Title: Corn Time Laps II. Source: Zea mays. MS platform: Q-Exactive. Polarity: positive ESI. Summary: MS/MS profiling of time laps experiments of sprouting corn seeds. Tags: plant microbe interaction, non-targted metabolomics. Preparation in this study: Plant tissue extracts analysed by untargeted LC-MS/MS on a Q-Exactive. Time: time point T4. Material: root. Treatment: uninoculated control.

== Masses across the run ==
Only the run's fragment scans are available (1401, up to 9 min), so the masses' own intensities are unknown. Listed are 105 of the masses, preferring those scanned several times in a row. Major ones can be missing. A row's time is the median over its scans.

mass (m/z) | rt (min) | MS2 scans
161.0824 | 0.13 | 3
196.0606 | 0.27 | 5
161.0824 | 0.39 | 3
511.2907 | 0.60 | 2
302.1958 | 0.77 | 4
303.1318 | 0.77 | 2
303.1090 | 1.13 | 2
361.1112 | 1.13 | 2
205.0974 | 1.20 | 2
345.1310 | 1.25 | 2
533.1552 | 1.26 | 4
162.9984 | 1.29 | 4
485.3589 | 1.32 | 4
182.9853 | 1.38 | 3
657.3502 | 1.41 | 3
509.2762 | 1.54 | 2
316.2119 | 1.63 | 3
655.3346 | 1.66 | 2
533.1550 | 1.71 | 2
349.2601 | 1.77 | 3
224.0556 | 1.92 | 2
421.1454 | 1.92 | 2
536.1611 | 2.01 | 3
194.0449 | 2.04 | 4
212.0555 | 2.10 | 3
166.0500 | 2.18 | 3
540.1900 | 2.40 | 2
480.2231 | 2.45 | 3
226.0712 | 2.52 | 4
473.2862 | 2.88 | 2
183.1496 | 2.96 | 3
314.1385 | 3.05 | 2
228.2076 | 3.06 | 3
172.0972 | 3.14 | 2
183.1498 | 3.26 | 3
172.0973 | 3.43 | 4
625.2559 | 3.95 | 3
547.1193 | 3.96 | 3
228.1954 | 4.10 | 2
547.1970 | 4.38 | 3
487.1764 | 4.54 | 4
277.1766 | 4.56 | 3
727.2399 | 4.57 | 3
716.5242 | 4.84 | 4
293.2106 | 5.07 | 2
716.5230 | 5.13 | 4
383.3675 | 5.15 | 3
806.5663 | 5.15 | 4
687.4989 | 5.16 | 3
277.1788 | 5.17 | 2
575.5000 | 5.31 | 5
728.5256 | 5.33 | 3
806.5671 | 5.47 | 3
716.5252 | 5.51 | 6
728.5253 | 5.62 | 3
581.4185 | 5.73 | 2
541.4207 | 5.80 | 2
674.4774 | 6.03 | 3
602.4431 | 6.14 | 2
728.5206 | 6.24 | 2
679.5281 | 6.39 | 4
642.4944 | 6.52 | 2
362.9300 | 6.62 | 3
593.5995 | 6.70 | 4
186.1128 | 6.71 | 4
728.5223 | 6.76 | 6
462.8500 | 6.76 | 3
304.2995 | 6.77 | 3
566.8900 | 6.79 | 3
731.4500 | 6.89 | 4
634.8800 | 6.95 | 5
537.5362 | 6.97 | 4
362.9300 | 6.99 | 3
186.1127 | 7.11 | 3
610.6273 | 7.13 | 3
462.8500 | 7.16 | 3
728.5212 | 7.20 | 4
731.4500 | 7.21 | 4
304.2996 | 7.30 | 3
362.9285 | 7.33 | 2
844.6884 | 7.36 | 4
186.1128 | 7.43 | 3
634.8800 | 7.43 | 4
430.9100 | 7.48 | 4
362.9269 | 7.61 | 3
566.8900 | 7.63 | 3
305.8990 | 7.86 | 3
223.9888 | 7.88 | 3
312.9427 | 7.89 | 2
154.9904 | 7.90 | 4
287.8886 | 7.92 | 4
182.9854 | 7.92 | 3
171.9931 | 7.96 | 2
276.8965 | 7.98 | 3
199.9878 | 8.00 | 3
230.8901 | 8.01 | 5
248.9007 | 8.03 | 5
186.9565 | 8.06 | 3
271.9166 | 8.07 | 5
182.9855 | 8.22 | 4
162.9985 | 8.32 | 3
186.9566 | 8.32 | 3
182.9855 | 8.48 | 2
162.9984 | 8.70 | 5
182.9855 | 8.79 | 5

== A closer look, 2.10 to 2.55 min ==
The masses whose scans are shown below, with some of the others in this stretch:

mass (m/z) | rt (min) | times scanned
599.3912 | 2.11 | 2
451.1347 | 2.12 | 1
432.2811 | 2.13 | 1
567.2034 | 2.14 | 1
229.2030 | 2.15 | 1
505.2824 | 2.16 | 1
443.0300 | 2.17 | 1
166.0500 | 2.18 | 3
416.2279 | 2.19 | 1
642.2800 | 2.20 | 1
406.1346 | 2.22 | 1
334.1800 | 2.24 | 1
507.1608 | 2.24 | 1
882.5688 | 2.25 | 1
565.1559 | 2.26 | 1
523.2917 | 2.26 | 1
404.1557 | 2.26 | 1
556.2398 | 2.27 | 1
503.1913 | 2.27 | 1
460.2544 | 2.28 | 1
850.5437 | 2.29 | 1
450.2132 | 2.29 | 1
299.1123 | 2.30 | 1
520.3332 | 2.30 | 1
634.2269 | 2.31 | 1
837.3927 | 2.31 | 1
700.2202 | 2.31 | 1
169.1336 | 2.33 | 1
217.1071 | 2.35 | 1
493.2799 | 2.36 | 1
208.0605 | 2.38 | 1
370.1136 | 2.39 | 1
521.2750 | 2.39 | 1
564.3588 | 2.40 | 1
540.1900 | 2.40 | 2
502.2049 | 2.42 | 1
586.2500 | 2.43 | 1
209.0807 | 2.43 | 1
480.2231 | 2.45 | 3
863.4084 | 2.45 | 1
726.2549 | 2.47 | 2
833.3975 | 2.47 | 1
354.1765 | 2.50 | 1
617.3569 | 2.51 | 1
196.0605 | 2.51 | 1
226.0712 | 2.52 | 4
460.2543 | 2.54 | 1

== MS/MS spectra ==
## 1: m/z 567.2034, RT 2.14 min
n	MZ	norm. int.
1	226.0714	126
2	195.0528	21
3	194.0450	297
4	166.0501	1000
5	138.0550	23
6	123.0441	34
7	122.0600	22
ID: Likely formula C22H31NO15 ([M+NH4]+, ion C22H35N2O15+).
Peak assignments:
  m/z 226.0714 C10H12NO5+
  m/z 194.0450 C9H8NO4+
  m/z 166.0501 C8H8NO3+
Candidates for C22H31NO15 [M+NH4]+, with the chance of each:
  COc1ccc2c(c1)OC(OC1OC(CO)C(O)C(OC3OC(CO)C(O)C(O)C3O)C1O)C(=O)N2OC (in silico) (7%)
  COc1ccc2c(c1)OC(OC1OC(COC3OC(CO)C(O)C(O)C3O)C(O)C(O)C1O)C(=O)N2OC (in silico) (5%)
  COc1ccc2c(c1)OC(OC1OC(CO)C(OC3OC(CO)C(O)C(O)C3O)C(O)C1O)C(=O)N2OC (in silico) (4%)
  something else (84%)

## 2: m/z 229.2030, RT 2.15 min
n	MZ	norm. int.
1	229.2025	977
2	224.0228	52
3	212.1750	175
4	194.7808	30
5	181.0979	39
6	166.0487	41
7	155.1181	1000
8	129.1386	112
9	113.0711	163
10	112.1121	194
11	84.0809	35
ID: Ion formula C11H25N4O+; adduct and structure open.
Peak assignments:
  m/z 229.2025 precursor
  m/z 212.1750 C11H22N3O+
  m/z 155.1181 C8H15N2O+
  m/z 129.1386 C7H17N2+
  m/z 113.0711 C5H9N2O+
  m/z 112.1121 C7H14N+

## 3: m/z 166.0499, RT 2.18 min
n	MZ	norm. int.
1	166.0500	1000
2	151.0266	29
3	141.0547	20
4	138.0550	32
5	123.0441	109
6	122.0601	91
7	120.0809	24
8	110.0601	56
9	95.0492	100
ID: C8H7NO3, [M+H]+: Coixol or an isomer (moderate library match). COc1ccc2[nH]c(=O)oc2c1.
Peak assignments:
  m/z 166.0500 precursor
  m/z 151.0266 C7H5NO3+•
  m/z 138.0550 C7H8NO2+
  m/z 123.0441 C7H7O2+
  m/z 122.0601 C7H8NO+
  m/z 110.0601 C6H8NO+
  m/z 95.0492 C6H7O+

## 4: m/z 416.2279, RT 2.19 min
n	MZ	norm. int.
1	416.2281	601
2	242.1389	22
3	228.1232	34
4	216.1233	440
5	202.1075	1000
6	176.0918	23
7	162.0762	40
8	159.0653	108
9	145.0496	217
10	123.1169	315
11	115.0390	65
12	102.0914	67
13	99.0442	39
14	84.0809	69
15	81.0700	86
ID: Likely formula C20H33NO8 ([M+H]+, ion C20H34NO8+).
Peak assignments:
  m/z 416.2281 precursor
  m/z 216.1233 C10H18NO4+
  m/z 202.1075 C9H16NO4+
  m/z 159.0653 C7H11O4+
  m/z 145.0496 C6H9O4+
  m/z 123.1169 C9H15+
  m/z 115.0390 C5H7O3+
  m/z 102.0914 C5H12NO+
  m/z 84.0809 C5H10N+
  m/z 81.0700 C6H9+

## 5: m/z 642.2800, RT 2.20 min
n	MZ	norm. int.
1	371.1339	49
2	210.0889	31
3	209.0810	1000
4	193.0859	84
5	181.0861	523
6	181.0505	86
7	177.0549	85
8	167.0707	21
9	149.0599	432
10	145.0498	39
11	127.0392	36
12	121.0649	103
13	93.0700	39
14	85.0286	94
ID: Likely formula C30H40O14 ([M+NH4]+, ion C30H44NO14+).
Peak assignments:
  m/z 371.1339 C17H23O9+
  m/z 209.0810 C11H13O4+
  m/z 193.0859 C11H13O3+
  m/z 181.0861 C10H13O3+
  m/z 181.0505 C9H9O4+
  m/z 177.0549 C10H9O3+
  m/z 149.0599 C9H9O2+
  m/z 121.0649 C8H9O+
  m/z 85.0286 C4H5O2+

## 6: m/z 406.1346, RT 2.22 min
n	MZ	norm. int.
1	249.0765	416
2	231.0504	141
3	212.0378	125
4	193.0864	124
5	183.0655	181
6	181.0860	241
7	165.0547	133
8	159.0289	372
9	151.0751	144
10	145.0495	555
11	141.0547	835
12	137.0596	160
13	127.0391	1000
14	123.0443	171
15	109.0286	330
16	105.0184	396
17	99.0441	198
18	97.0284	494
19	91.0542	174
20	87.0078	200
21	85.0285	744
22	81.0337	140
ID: Likely formula C16H20O11 ([M+NH4]+, ion C16H24NO11+).
Peak assignments:
  m/z 249.0765 C13H13O5+
  m/z 231.0504 C9H11O7+
  m/z 193.0864 C11H13O3+
  m/z 183.0655 C9H11O4+
  m/z 181.0860 C10H13O3+
  m/z 165.0547 C9H9O3+
  m/z 159.0289 C6H7O5+
  m/z 151.0751 C9H11O2+
  m/z 145.0495 C6H9O4+
  m/z 141.0547 C7H9O3+
  m/z 137.0596 C8H9O2+
  m/z 127.0391 C6H7O3+
  m/z 123.0443 C7H7O2+
  m/z 109.0286 C6H5O2+
  m/z 105.0184 C3H5O4+
  m/z 99.0441 C5H7O2+
  m/z 97.0284 C5H5O2+
  m/z 91.0542 C7H7+
  m/z 87.0078 C3H3O3+
  m/z 85.0285 C4H5O2+
  m/z 81.0337 C5H5O+
Candidates for C16H20O11 [M+NH4]+, with the chance of each:
  COc1cc(OC2OC(COC(=O)CC(=O)O)C(O)C(O)C2O)ccc1O (in silico) (13%)
  something else (87%)

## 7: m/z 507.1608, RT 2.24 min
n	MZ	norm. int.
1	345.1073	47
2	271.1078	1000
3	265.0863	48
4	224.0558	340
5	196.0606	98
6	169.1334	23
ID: Tentative formulas, best first: C23H27N2O11+ 0.29.

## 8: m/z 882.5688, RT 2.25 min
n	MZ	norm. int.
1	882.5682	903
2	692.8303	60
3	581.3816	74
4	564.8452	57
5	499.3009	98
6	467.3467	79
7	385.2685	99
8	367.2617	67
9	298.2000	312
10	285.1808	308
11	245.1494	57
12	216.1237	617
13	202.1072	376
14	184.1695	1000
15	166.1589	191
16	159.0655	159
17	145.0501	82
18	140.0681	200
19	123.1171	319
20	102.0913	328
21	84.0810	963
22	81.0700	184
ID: Fragments with one fitting formula: 166.1589 C11H20N+, 123.1171 C9H15+, 84.0810 C5H10N+, 81.0700 C6H9+. Often a marker: 84.0810 (lysine or pipecolate immonium); isomers are possible.

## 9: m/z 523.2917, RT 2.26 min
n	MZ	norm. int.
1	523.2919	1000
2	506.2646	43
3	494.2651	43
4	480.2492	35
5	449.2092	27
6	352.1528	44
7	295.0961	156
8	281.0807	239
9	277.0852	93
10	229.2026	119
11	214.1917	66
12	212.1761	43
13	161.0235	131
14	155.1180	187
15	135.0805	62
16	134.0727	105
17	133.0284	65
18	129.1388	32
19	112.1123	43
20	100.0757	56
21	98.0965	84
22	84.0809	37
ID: Likely formula C29H38N4O5 ([M+H]+, ion C29H39N4O5+).
Peak assignments:
  m/z 523.2919 precursor
  m/z 506.2646 C29H36N3O5+
  m/z 494.2651 C28H36N3O5+
  m/z 480.2492 C27H34N3O5+
  m/z 449.2092 C26H29N2O5+
  m/z 295.0961 C18H15O4+
  m/z 277.0852 C18H13O3+
  m/z 229.2026 C11H25N4O+
  m/z 214.1917 C11H24N3O+
  m/z 212.1761 C11H22N3O+
  m/z 161.0235 C9H5O3+
  m/z 155.1180 C8H15N2O+
  m/z 135.0805 C9H11O+
  m/z 134.0727 C9H10O+•
  m/z 133.0284 C8H5O2+
  m/z 129.1388 C7H17N2+
  m/z 112.1123 C7H14N+
  m/z 100.0757 C5H10NO+
  m/z 98.0965 C6H12N+
  m/z 84.0809 C5H10N+
Candidates for C29H38N4O5 [M+H]+, with the chance of each:
  Ephedradine B, COc1cc(C2Oc3ccc4cc3C2C(=O)N2CCCCNCCCNC4CC(O)=NCCC2)ccc1O (11%)
  COc1cc2cc3c1OC(c1ccc(O)cc1)C3C(=O)N1CCCCNCCCNC2CC(=O)NCCC1 (6%)
  COc1ccc(C2Oc3c(O)cc4cc3C2C(=O)N2CCCCNCCCNC4CC(=O)NCCC2)cc1 (in silico) (5%)
  something else (78%)

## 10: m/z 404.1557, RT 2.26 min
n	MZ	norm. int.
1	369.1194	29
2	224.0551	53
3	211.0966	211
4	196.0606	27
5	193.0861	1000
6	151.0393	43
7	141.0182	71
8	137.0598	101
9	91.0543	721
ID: Likely formula C17H22O10 ([M+NH4]+, ion C17H26NO10+). Likely class: Organooxygen compounds.
Peak assignments:
  m/z 224.0551 C10H10NO5+
  m/z 211.0966 C11H15O4+
  m/z 193.0861 C11H13O3+
  m/z 151.0393 C8H7O3+
  m/z 141.0182 C6H5O4+
  m/z 137.0598 C8H9O2+
  m/z 91.0543 C7H7+
Candidates for C17H22O10 [M+NH4]+, with the chance of each:
  O=C(Cc1ccccc1)OCC(CO)OC1OC(C(=O)O)C(O)C(O)C1O (in silico) (7%)
  O=C(Cc1ccccc1)OCC(O)COC1OC(C(=O)O)C(O)C(O)C1O (in silico) (4%)
  something else (89%)

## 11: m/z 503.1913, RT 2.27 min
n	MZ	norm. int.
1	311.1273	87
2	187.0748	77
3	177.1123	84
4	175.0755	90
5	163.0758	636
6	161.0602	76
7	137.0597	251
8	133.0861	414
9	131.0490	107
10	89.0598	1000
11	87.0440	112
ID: Ion formula C26H31O10+; adduct and structure open. This scan alone may not settle the call.
Peak assignments:
  m/z 311.1273 C19H19O4+
  m/z 187.0748 C12H11O2+
  m/z 177.1123 C8H17O4+
  m/z 175.0755 C11H11O2+
  m/z 163.0758 C10H11O2+
  m/z 161.0602 C10H9O2+
  m/z 137.0597 C8H9O2+
  m/z 133.0861 C6H13O3+
  m/z 131.0490 C9H7O+
  m/z 89.0598 C4H9O2+
  m/z 87.0440 C4H7O2+

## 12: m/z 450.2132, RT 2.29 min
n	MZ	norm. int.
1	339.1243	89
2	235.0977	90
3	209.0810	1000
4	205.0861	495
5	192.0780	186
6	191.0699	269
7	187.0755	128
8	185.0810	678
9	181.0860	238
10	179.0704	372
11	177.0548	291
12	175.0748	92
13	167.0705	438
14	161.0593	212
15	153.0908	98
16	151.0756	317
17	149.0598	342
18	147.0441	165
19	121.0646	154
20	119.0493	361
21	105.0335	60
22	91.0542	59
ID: Ion formula C23H32NO8+; adduct and structure open.
Peak assignments:
  m/z 339.1243 C20H19O5+
  m/z 235.0977 C13H15O4+
  m/z 209.0810 C11H13O4+
  m/z 205.0861 C12H13O3+
  m/z 192.0780 C11H12O3+•
  m/z 191.0699 C11H11O3+
  m/z 187.0755 C12H11O2+
  m/z 185.0810 C9H13O4+
  m/z 181.0860 C10H13O3+
  m/z 179.0704 C10H11O3+
  m/z 177.0548 C10H9O3+
  m/z 175.0748 C11H11O2+
  m/z 167.0705 C9H11O3+
  m/z 161.0593 C10H9O2+
  m/z 153.0908 C9H13O2+
  m/z 151.0756 C9H11O2+
  m/z 149.0598 C9H9O2+
  m/z 147.0441 C9H7O2+
  m/z 121.0646 C8H9O+
  m/z 119.0493 C8H7O+
  m/z 105.0335 C7H5O+
  m/z 91.0542 C7H7+

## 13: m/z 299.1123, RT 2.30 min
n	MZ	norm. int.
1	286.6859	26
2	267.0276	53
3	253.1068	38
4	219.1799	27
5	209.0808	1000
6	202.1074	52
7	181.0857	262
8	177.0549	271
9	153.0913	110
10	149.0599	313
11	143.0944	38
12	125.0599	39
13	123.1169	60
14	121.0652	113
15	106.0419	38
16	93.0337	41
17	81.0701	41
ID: Tentative composition C14H19O7+.
Peak assignments:
  m/z 209.0808 C11H13O4+
  m/z 181.0857 C10H13O3+
  m/z 177.0549 C10H9O3+
  m/z 153.0913 C9H13O2+
  m/z 149.0599 C9H9O2+
  m/z 123.1169 C9H15+
  m/z 121.0652 C8H9O+
  m/z 93.0337 C6H5O+
  m/z 81.0701 C6H9+

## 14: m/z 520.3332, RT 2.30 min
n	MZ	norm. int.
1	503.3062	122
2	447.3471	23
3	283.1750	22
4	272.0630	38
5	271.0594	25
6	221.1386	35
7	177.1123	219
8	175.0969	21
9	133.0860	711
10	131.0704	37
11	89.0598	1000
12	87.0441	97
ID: Putatively undecaethylene glycol (C22H46O12, [M+NH4]+): OCCOCCOCCOCCOCCOCCOCCOCCOCCOCCOCCO.
Peak assignments:
  m/z 503.3062 C22H47O12+
  m/z 221.1386 C10H21O5+
  m/z 177.1123 C8H17O4+
  m/z 175.0969 C8H15O4+
  m/z 133.0860 C6H13O3+
  m/z 131.0704 C6H11O3+
  m/z 89.0598 C4H9O2+
  m/z 87.0441 C4H7O2+

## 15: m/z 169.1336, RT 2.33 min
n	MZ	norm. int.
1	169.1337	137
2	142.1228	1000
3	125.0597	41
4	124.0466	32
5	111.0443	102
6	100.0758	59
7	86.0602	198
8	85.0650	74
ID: Likely formula C9H16N2O ([M+H]+, ion C9H17N2O+).
Peak assignments:
  m/z 169.1337 precursor
  m/z 142.1228 C8H16NO+
  m/z 100.0758 C5H10NO+
  m/z 86.0602 C4H8NO+
  m/z 85.0650 C5H9O+
Candidates for C9H16N2O [M+H]+, with the chance of each:
  4-butylmorpholine-3-carbonitrile, CCCCN1CCOCC1C#N (30%)
  something else (70%)

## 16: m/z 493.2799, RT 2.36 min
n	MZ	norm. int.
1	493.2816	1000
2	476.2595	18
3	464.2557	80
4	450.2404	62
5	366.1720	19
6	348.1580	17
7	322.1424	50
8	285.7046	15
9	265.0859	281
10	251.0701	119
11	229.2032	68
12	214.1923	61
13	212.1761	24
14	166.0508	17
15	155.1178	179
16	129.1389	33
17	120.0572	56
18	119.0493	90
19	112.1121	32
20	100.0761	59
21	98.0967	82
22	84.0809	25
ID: Tentatively O=C1C2c3cc(ccc3OC2c2ccc(O)cc2)C2CC(O)=NCCCN1CCCCNCCCN2 or a related isomer (C28H36N4O4, [M+H]+).
Peak assignments:
  m/z 493.2816 precursor
  m/z 464.2557 C27H34N3O4+
  m/z 450.2404 C26H32N3O4+
  m/z 366.1720 C22H24NO4+
  m/z 265.0859 C17H13O3+
  m/z 251.0701 C16H11O3+
  m/z 229.2032 C11H25N4O+
  m/z 214.1923 C11H24N3O+
  m/z 212.1761 C11H22N3O+
  m/z 166.0508 C8H8NO3+
  m/z 155.1178 C8H15N2O+
  m/z 129.1389 C7H17N2+
  m/z 120.0572 C8H8O+•
  m/z 119.0493 C8H7O+
  m/z 112.1121 C7H14N+
  m/z 100.0761 C5H10NO+
  m/z 98.0967 C6H12N+
  m/z 84.0809 C5H10N+
Candidates for C28H36N4O4 [M+H]+, with the chance of each:
  O=C1C2c3cc(ccc3OC2c2ccc(O)cc2)C2CC(O)=NCCCN1CCCCNCCCN2 (35%)
  O=C1CC2NCCCNCCCCN(CCCN1)C(=O)C=Cc1ccc(O)c(c1)Oc1ccc2cc1 (12%)
  O=C1CC2NCCCNCCCCN(CCCN1)C(=O)C1c3c(cccc32)OC1c1ccc(O)cc1 (11%)
  O=C1CC2NCCCCNCCCN(CCCN1)C(=O)C1c3cc2ccc3OC1c1ccc(O)cc1 (6%)
  something else (36%)

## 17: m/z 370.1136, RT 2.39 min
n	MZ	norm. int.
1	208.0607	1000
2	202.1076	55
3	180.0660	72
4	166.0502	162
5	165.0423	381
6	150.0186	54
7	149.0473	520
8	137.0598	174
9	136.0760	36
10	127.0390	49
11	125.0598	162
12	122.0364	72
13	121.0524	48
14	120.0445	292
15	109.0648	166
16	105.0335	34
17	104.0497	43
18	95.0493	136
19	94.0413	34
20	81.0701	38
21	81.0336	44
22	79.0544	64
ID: Likely formula C16H19NO9 ([M+H]+, ion C16H20NO9+).
Peak assignments:
  m/z 208.0607 C10H10NO4+
  m/z 202.1076 C9H16NO4+
  m/z 180.0660 C9H10NO3+
  m/z 166.0502 C8H8NO3+
  m/z 165.0423 C8H7NO3+•
  m/z 150.0186 C7H4NO3+
  m/z 149.0473 C8H7NO2+•
  m/z 137.0598 C8H9O2+
  m/z 127.0390 C6H7O3+
  m/z 125.0598 C7H9O2+
  m/z 120.0445 C7H6NO+
  m/z 109.0648 C7H9O+
  m/z 104.0497 C7H6N+
  m/z 95.0493 C6H7O+
  m/z 81.0336 C5H5O+
  m/z 79.0544 C6H7+

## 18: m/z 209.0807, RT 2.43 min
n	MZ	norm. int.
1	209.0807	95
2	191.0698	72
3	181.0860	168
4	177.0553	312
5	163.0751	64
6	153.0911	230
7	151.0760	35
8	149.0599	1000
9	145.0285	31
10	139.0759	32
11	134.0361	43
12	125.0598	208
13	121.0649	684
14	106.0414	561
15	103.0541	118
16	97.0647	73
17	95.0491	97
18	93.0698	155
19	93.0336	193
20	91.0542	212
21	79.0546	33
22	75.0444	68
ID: Ion formula C11H13O4+; adduct and structure open.
Peak assignments:
  m/z 209.0807 precursor
  m/z 191.0698 C11H11O3+
  m/z 181.0860 C10H13O3+
  m/z 177.0553 C10H9O3+
  m/z 163.0751 C10H11O2+
  m/z 153.0911 C9H13O2+
  m/z 149.0599 C9H9O2+
  m/z 125.0598 C7H9O2+
  m/z 121.0649 C8H9O+
  m/z 106.0414 C7H6O+•
  m/z 103.0541 C8H7+
  m/z 97.0647 C6H9O+
  m/z 95.0491 C6H7O+
  m/z 93.0698 C7H9+
  m/z 93.0336 C6H5O+
  m/z 91.0542 C7H7+
  m/z 75.0444 C3H7O2+

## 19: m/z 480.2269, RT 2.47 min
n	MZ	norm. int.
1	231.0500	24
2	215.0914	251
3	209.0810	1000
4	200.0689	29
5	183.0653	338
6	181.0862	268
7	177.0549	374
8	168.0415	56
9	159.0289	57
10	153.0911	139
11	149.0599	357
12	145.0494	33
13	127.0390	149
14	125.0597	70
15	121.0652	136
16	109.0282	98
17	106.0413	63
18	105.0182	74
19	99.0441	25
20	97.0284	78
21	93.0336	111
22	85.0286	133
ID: Tentative composition C25H30N5O5+.
Peak assignments:
  m/z 215.0914 C10H15O5+
  m/z 209.0810 C11H13O4+
  m/z 183.0653 C9H11O4+
  m/z 181.0862 C10H13O3+
  m/z 177.0549 C10H9O3+
  m/z 159.0289 C6H7O5+
  m/z 153.0911 C9H13O2+
  m/z 149.0599 C9H9O2+
  m/z 127.0390 C6H7O3+
  m/z 125.0597 C7H9O2+
  m/z 121.0652 C8H9O+
  m/z 109.0282 C6H5O2+
  m/z 105.0182 C3H5O4+
  m/z 97.0284 C5H5O2+
  m/z 93.0336 C6H5O+
  m/z 85.0286 C4H5O2+

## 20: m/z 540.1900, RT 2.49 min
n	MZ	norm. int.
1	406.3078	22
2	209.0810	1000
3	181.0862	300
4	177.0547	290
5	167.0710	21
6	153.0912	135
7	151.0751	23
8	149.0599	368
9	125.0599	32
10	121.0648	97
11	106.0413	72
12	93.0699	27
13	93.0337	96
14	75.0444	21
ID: Fragments with one fitting formula: 93.0337 C6H5O+. Tentative formulas, best first: C21H34NO15+ 0.37.

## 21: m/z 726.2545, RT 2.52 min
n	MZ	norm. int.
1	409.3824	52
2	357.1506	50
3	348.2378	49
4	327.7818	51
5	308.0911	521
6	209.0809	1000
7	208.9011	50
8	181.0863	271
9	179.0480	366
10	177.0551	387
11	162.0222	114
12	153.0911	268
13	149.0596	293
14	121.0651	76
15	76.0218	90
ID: Tentative composition C32H44N3O14S+.
Peak assignments:
  m/z 209.0809 C11H13O4+
  m/z 181.0863 C10H13O3+
  m/z 177.0551 C10H9O3+
  m/z 162.0222 C5H8NO3S+
  m/z 153.0911 C9H13O2+
  m/z 149.0596 C9H9O2+
  m/z 121.0651 C8H9O+
  m/z 76.0218 C2H6NS+
Candidates for C32H43N3O14S [M+H]+, with the chance of each:
  COc1cc(C(SCC(NC(=O)CCC(N)C(=O)O)C(=O)NCC(=O)O)C(CO)Oc2c(OC)cc(C=CCO)cc2OC)cc(OC)c1O (in silico) (12%)
  something else (88%)

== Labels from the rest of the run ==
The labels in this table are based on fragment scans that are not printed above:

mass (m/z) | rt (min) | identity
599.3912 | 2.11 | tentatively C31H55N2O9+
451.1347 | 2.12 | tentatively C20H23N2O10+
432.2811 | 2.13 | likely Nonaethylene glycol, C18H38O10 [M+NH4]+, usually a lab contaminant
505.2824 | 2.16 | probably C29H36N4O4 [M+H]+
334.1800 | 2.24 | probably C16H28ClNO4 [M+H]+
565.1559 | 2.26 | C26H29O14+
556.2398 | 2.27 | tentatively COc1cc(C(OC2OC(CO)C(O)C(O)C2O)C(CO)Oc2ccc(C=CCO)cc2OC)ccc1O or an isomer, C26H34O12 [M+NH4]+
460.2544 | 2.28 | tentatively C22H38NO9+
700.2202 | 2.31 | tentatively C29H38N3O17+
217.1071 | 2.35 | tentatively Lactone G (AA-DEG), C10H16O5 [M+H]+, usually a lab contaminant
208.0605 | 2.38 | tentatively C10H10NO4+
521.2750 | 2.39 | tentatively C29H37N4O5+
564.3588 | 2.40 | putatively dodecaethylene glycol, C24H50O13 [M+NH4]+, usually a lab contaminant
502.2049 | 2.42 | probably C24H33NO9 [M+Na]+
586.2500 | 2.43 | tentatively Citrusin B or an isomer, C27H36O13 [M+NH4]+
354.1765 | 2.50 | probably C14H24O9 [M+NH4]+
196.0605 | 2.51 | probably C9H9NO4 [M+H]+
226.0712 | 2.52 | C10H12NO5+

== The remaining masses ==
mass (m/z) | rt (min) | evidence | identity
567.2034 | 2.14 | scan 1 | probably C22H31NO15 [M+NH4]+
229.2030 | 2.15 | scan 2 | C11H25N4O+
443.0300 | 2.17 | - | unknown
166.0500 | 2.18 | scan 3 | tentatively Coixol or an isomer, C8H7NO3 [M+H]+
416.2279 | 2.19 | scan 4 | probably C20H33NO8 [M+H]+
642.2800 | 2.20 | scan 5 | probably C30H40O14 [M+NH4]+
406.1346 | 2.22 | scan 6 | probably C16H20O11 [M+NH4]+
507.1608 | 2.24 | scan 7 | unknown
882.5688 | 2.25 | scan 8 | unknown
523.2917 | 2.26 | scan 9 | probably C29H38N4O5 [M+H]+
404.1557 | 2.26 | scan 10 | probably C17H22O10 [M+NH4]+
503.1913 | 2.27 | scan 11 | probably C26H31O10+
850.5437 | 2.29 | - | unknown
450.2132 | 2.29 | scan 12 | C23H32NO8+
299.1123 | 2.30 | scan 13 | tentatively C14H19O7+
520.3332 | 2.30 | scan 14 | putatively undecaethylene glycol, C22H46O12 [M+NH4]+, usually a lab contaminant
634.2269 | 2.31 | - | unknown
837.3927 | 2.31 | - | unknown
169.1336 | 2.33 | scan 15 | probably C9H16N2O [M+H]+
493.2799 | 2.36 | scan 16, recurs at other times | tentatively O=C1C2c3cc(ccc3OC2c2ccc(O)cc2)C2CC(O)=NCCCN1CCCCNCCCN2 or an isomer, C28H36N4O4 [M+H]+ (perhaps background, or a peak's tail)
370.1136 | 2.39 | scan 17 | probably C16H19NO9 [M+H]+
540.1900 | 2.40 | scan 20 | unknown
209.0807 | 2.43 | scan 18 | C11H13O4+
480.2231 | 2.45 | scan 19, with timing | tentatively C25H30N5O5+, though it may just be [M+H]+ of the molecule that gives 502.2049 (C24H33NO9)
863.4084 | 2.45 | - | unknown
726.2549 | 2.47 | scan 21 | tentatively C32H44N3O14S+
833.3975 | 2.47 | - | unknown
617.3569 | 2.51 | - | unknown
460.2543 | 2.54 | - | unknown